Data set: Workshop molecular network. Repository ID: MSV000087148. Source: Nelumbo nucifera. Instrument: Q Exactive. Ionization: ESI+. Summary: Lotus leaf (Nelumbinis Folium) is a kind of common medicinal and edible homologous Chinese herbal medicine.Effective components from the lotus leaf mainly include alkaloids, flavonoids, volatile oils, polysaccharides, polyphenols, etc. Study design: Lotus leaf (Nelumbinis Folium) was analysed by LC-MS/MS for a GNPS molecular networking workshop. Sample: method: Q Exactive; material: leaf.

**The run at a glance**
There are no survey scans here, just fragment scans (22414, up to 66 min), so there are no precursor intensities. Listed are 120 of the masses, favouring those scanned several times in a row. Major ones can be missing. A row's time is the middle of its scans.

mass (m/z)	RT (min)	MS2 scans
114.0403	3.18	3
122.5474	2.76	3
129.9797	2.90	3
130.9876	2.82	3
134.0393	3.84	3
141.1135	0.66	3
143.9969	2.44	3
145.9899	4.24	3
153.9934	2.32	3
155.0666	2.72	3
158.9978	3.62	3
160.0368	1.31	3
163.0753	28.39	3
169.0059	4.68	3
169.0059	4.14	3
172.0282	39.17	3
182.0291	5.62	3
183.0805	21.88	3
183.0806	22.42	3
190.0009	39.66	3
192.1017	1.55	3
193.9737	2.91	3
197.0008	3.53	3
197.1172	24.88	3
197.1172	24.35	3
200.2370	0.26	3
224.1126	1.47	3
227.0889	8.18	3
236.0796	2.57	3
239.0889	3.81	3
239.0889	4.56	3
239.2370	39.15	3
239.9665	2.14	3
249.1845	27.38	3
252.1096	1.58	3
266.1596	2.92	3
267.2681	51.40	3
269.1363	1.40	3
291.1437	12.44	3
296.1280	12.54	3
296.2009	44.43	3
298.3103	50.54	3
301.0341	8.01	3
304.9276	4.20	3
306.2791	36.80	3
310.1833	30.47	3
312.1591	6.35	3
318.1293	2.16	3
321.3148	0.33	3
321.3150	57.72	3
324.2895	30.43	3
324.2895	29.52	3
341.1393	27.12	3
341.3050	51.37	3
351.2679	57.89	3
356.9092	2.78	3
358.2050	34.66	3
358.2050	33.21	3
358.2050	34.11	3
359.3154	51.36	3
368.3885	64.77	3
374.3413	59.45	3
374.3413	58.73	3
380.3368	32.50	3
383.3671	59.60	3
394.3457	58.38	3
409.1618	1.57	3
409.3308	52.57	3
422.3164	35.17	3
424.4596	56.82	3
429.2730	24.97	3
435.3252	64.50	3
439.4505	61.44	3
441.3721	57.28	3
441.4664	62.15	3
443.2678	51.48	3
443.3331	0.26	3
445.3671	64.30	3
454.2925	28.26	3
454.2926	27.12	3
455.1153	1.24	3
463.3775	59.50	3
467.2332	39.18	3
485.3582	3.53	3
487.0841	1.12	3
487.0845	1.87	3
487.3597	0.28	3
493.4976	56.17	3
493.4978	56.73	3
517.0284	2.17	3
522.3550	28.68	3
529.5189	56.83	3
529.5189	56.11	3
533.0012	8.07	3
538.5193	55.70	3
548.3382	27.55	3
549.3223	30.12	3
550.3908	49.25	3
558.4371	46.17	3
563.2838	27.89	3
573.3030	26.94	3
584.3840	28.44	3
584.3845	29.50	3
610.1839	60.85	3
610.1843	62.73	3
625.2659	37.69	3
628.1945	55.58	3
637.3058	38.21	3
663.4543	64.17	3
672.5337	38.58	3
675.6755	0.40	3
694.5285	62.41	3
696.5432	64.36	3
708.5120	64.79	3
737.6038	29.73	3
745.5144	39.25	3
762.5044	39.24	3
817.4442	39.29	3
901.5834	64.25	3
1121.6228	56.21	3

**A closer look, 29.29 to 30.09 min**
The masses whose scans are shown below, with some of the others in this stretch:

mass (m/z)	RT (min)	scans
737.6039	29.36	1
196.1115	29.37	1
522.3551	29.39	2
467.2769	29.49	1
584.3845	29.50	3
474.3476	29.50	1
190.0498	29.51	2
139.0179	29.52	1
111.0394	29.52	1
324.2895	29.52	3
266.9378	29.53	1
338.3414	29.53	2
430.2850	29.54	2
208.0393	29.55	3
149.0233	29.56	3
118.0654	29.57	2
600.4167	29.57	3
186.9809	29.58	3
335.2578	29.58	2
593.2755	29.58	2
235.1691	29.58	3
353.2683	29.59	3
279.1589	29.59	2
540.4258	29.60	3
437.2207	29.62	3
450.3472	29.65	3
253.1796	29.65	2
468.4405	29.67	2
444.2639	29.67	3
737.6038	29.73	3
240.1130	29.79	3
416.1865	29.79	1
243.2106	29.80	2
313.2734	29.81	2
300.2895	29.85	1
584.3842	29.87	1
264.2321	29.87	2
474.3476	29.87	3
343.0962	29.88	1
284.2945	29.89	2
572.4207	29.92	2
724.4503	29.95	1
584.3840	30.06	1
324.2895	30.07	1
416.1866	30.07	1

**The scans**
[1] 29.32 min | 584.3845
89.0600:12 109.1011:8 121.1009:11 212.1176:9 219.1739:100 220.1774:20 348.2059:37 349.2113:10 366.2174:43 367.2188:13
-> Fragments with one fitting formula: 121.1009 C9H13+, 109.1011 C8H13+, 89.0600 C4H9O2+.

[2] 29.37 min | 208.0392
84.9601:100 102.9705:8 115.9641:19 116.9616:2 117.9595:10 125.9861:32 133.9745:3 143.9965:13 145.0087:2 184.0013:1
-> Reads as calcium adduct ion (CaC7H10N3O2+).

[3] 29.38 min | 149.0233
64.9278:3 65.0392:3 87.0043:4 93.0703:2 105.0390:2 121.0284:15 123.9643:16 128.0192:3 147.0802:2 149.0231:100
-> Losses from the precursor: CO to 121.0284. Fragments: 121.0284 C7H5O2+, 65.0392 C5H5+. Tentative composition C8H5O3+. Possibly formed in the source.

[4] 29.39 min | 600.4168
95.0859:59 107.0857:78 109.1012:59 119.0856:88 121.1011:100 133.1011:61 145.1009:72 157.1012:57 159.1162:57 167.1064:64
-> Fragments with one fitting formula: 145.1009 C11H13+, 133.1011 C10H13+, 121.1011 C9H13+, 119.0856 C9H11+, 107.0857 C8H11+. Tentative formulas, best first: C36H59NO4P+ 0.17.

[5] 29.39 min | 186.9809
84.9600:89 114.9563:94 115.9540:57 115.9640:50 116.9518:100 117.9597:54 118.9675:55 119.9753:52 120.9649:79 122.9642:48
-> Likely inorganic or metal-containing ion.

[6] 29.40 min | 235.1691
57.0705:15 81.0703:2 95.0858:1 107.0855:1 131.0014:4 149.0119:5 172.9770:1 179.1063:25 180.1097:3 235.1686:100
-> Losses from the precursor: C4H8 to 179.1063. Peaks explained: 179.1063 C11H15O2+, 81.0703 C6H9+, 57.0705 C4H9+. [M+H]+ of C15H22O2; a weak lead is 3,5-Ditert-butyl-4-hydroxybenzaldehyde, CC(C)(C)c1cc(C=O)cc(C(C)(C)C)c1O or something close to it.
Structure candidates for C15H22O2 [M+H]+, most likely first:
3,5-Ditert-butyl-4-hydroxybenzaldehyde, CC(C)(C)c1cc(C=O)cc(C(C)(C)C)c1O 0.42
3,5-Di-tert-butylsalicylaldehyde, CC(C)(C)c1cc(C=O)c(O)c(C(C)(C)C)c1 0.06
not listed 0.52

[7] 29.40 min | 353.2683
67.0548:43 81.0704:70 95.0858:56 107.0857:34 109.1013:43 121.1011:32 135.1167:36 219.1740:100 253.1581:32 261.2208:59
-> Assigned ions: 261.2208 C18H29O+, 219.1740 C15H23O+, 81.0704 C6H9+. Tentatively the lipid MG 18:3 (C21H36O4, [M+H]+).

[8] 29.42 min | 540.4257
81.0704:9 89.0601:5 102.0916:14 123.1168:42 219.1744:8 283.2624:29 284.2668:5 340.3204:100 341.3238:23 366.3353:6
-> Fragment formulas: 340.3204 C21H42NO2+, 219.1744 C15H23O+, 123.1168 C9H15+, 102.0916 C5H12NO+, 81.0704 C6H9+. C31H58NO6+; most likely C31H57NO6 as [M+H]+. No structure assigned. Class: Fatty Acyls.
Structure candidates for C31H57NO6 [M+H]+, most likely first:
CCCCCCCCCCCCCCCC(=O)OCCN1C(C)(C)CC(OC(=O)CCC(=O)O)CC1(C)C (in silico) 0.23
not listed 0.77

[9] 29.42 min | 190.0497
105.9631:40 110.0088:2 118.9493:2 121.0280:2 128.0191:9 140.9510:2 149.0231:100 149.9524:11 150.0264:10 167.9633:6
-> Tentative composition C10H8NO3+.

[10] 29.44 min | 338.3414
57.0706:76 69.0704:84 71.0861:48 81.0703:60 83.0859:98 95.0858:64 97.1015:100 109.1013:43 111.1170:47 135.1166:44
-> C22H44NO+; most likely C22H43NO as [M+H]+. No structure assigned. Class: Fatty Acyls.

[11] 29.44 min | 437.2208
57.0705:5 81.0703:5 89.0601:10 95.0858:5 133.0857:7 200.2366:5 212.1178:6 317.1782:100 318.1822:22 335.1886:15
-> Fragments with one fitting formula: 133.0857 C6H13O3+, 89.0601 C4H9O2+.

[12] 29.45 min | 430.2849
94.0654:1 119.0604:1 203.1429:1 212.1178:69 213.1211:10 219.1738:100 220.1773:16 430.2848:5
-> Peaks explained: 219.1738 C15H23O+, 212.1178 C13H14N3+. Tentative composition C28H36N3O+.
Structure candidates for C28H35N3O [M+H]+, most likely first:
CC(C)(C)c1cc(CNC(=Nc2ccccc2)Nc2ccccc2)cc(C(C)(C)C)c1O (in silico) 0.13
not listed 0.87

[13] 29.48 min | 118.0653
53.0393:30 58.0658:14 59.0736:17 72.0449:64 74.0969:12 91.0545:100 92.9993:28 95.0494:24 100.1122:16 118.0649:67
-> Losses from the precursor: HCN to 91.0545. The ion is C8H8N+.

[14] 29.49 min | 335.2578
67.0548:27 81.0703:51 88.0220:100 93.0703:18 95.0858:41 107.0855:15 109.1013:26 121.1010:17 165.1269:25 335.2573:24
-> Assigned ions: 165.1269 C11H17O+, 109.1013 C8H13+, 95.0858 C7H11+, 93.0703 C7H9+, 81.0703 C6H9+, 67.0548 C5H7+. The ion is C21H35O3+.

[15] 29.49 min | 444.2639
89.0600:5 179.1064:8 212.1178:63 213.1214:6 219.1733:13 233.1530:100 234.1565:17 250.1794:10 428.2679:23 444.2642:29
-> Unassigned.

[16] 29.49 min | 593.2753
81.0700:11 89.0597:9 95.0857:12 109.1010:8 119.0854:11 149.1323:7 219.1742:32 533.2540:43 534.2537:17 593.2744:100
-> Losses from the precursor: C2H4O2 to 533.2540. Tentative composition C35H37N4O5+. This scan alone may not settle the call.

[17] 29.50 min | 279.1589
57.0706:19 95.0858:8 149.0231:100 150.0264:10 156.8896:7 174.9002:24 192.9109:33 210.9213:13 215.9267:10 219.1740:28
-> C16H23O4+; most likely C16H22O4 as [M+H]+. No structure assigned.
Structure candidates for C16H22O4 [M+H]+, most likely first:
Dibutyl phthalate, CCCCOC(=O)c1ccccc1C(=O)OCCCC 0.15
Diisobutyl phthalate, CC(C)COC(=O)c1ccccc1C(=O)OCC(C)C 0.05
not listed 0.80

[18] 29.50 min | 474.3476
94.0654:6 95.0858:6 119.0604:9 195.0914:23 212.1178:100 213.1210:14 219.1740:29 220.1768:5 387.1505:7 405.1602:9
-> Fragments with one fitting formula: 119.0604 C7H7N2+, 95.0858 C7H11+, 94.0654 C6H8N+.

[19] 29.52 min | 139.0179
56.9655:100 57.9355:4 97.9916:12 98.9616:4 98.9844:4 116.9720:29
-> Likely inorganic or metal-containing ion.

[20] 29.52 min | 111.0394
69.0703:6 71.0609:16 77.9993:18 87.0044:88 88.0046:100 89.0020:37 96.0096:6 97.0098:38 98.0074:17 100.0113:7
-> Unknown.

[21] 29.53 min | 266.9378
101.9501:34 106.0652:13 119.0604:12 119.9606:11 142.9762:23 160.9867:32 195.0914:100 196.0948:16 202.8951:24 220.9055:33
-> Unassigned.

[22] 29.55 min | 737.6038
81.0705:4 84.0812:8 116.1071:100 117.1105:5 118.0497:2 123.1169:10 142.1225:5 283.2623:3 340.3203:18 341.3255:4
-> Fragments with one fitting formula: 142.1225 C8H16NO+, 123.1169 C9H15+, 116.1071 C6H14NO+, 84.0812 C5H10N+.

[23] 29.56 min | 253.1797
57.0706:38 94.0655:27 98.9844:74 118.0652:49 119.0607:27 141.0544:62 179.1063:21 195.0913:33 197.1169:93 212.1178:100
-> Losses from the precursor: C4H8 to 197.1169. Assigned product ions: 197.1169 C11H17O3+, 179.1063 C11H15O2+, 141.0544 C7H9O3+, 57.0706 C4H9+. C15H25O3+; most likely C15H24O3 as [M+H]+. No structure assigned. Some main peaks are unassigned, so the spectrum may be mixed.

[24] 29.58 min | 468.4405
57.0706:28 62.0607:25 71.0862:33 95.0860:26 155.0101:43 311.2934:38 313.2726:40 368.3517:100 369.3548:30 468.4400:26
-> Fragments: 368.3517 C23H46NO2+, 71.0862 C5H11+. Tentative composition C29H58NO3+.

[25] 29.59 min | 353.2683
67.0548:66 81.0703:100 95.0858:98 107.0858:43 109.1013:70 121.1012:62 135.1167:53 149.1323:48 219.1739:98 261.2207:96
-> Tentatively the lipid MG 18:3 (C21H36O4, [M+H]+).

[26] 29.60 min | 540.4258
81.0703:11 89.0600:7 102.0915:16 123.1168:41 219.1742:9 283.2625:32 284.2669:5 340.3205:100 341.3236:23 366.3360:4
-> Fragments: 340.3205 C21H42NO2+, 123.1168 C9H15+, 102.0915 C5H12NO+, 81.0703 C6H9+. C31H58NO6+; most likely C31H57NO6 as [M+H]+. No structure assigned. Class: Fatty Acyls.
Structure candidates for C31H57NO6 [M+H]+, most likely first:
CCCCCCCCCCCCCCCC(=O)OCCN1C(C)(C)CC(OC(=O)CCC(=O)O)CC1(C)C (in silico) 0.23
not listed 0.77

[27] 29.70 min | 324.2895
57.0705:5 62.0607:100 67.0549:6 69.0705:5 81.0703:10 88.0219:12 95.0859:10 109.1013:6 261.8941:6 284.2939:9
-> Peaks explained: 95.0859 C7H11+, 62.0607 C2H8NO+. [M+H]+ of NAE 18:2, C20H37NO2 (rule-based lipid annotation).

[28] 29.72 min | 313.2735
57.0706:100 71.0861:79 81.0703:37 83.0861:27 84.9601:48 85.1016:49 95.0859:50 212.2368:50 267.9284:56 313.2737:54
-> Assigned ions: 95.0859 C7H11+, 85.1016 C6H13+, 83.0861 C6H11+, 81.0703 C6H9+, 71.0861 C5H11+, 57.0706 C4H9+. The ion is C19H37O3+.

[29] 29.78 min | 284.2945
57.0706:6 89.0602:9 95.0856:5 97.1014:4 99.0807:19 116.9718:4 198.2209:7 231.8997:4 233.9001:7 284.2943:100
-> Peaks explained: 198.2209 C13H28N+, 99.0807 C6H11O+, 95.0856 C7H11+, 57.0706 C4H9+. C18H38NO+; most likely C18H37NO as [M+H]+. No structure assigned.

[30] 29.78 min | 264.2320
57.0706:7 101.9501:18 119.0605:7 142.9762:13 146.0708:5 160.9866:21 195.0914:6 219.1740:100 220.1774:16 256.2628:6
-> Fragments: 219.1740 C15H23O+, 57.0706 C4H9+. The ion is C17H30NO+.

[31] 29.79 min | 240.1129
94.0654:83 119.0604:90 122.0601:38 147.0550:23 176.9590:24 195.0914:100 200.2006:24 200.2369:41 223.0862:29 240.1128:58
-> Assigned ions: 195.0914 C13H11N2+, 119.0604 C7H7N2+. C14H14N3O+; most likely C14H13N3O as [M+H]+. No structure assigned.

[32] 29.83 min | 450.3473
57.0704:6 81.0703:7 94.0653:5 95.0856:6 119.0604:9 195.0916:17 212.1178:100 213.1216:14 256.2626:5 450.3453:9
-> Peaks explained: 212.1178 C13H14N3+, 195.0916 C13H11N2+, 119.0604 C7H7N2+, 95.0856 C7H11+, 81.0703 C6H9+, 57.0704 C4H9+. C29H44N3O+; most likely C29H43N3O as [M+H]+. No structure assigned.
Structure candidates for C29H43N3O [M+H]+, most likely first:
CCCCCCCCCCCCCCCC(=O)NC(=Nc1ccccc1)Nc1ccccc1 (in silico) 0.22
not listed 0.78

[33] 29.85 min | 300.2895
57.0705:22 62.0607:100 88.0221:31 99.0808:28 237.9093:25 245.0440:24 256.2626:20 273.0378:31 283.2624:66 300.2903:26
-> Assigned ions: 99.0808 C6H11O+, 62.0607 C2H8NO+. N-acylethanolamine; NAE 16:0; C18H37NO2; [M+H]+.

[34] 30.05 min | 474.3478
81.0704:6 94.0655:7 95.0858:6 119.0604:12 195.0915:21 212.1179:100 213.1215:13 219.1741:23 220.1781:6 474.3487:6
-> Fragments with one fitting formula: 119.0604 C7H7N2+, 95.0858 C7H11+, 94.0655 C6H8N+, 81.0704 C6H9+. Tentative formulas, best first: C31H44N3O+ 0.30.

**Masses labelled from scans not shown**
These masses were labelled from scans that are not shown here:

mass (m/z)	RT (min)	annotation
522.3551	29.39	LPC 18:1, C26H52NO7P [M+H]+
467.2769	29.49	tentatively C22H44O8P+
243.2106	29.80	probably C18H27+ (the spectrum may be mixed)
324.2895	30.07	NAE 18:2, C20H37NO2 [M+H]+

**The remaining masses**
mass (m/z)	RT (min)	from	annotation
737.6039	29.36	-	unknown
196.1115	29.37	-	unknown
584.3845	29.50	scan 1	unknown
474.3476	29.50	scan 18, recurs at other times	unknown (perhaps background, or a peak's tail)
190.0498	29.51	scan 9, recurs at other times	tentatively C10H8NO3+ (perhaps background, or a peak's tail)
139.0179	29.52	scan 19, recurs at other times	probably an inorganic or metal-containing ion (perhaps background, or a peak's tail)
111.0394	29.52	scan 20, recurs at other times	unknown (perhaps background, or a peak's tail)
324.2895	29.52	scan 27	NAE 18:2, C20H37NO2 [M+H]+
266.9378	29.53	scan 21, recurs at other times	unknown (perhaps background, or a peak's tail)
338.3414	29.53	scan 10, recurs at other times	probably C22H43NO [M+H]+ (perhaps background, or a peak's tail)
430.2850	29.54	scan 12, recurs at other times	tentatively C28H36N3O+ (perhaps background, or a peak's tail)
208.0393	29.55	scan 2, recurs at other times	probably a calcium adduct ion (perhaps background, or a peak's tail)
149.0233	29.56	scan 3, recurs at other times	tentatively C8H5O3+ (perhaps background, or a peak's tail)
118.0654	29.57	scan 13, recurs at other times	probably C8H8N+ (perhaps background, or a peak's tail)
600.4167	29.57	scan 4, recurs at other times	unknown (perhaps background, or a peak's tail)
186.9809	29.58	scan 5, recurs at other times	probably an inorganic or metal-containing ion (perhaps background, or a peak's tail)
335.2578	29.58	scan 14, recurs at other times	C21H35O3+ (perhaps background, or a peak's tail)
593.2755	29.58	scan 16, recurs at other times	tentatively C35H37N4O5+ (perhaps background, or a peak's tail)
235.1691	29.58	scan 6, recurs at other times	tentatively 3,5-Ditert-butyl-4-hydroxybenzaldehyde or an isomer, C15H22O2 [M+H]+, usually a lab contaminant (perhaps background, or a peak's tail)
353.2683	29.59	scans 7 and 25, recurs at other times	tentatively MG 18:3, C21H36O4 [M+H]+ (perhaps background, or a peak's tail)
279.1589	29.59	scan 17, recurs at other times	probably C16H22O4 [M+H]+ (perhaps background, or a peak's tail)
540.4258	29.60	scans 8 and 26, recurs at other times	probably C31H57NO6 [M+H]+ (perhaps background, or a peak's tail)
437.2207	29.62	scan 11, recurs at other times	unknown (perhaps background, or a peak's tail)
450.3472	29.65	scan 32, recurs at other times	probably C29H43N3O [M+H]+ (perhaps background, or a peak's tail)
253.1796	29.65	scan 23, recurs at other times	probably C15H24O3 [M+H]+ (the spectrum may be mixed) (perhaps background, or a peak's tail)
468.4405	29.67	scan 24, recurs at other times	tentatively C29H58NO3+ (perhaps background, or a peak's tail)
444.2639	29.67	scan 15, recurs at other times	unknown (perhaps background, or a peak's tail)
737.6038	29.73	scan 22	unknown
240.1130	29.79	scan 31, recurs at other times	probably C14H13N3O [M+H]+ (perhaps background, or a peak's tail)
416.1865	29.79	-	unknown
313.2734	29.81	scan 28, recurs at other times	C19H37O3+ (perhaps background, or a peak's tail)
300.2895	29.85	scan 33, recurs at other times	NAE 16:0, C18H37NO2 [M+H]+ (perhaps background, or a peak's tail)
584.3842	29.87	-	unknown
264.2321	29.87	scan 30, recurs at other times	C17H30NO+ (perhaps background, or a peak's tail)
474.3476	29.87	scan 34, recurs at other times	unknown (perhaps background, or a peak's tail)
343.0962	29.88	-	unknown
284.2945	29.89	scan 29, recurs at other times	probably C18H37NO [M+H]+ (perhaps background, or a peak's tail)
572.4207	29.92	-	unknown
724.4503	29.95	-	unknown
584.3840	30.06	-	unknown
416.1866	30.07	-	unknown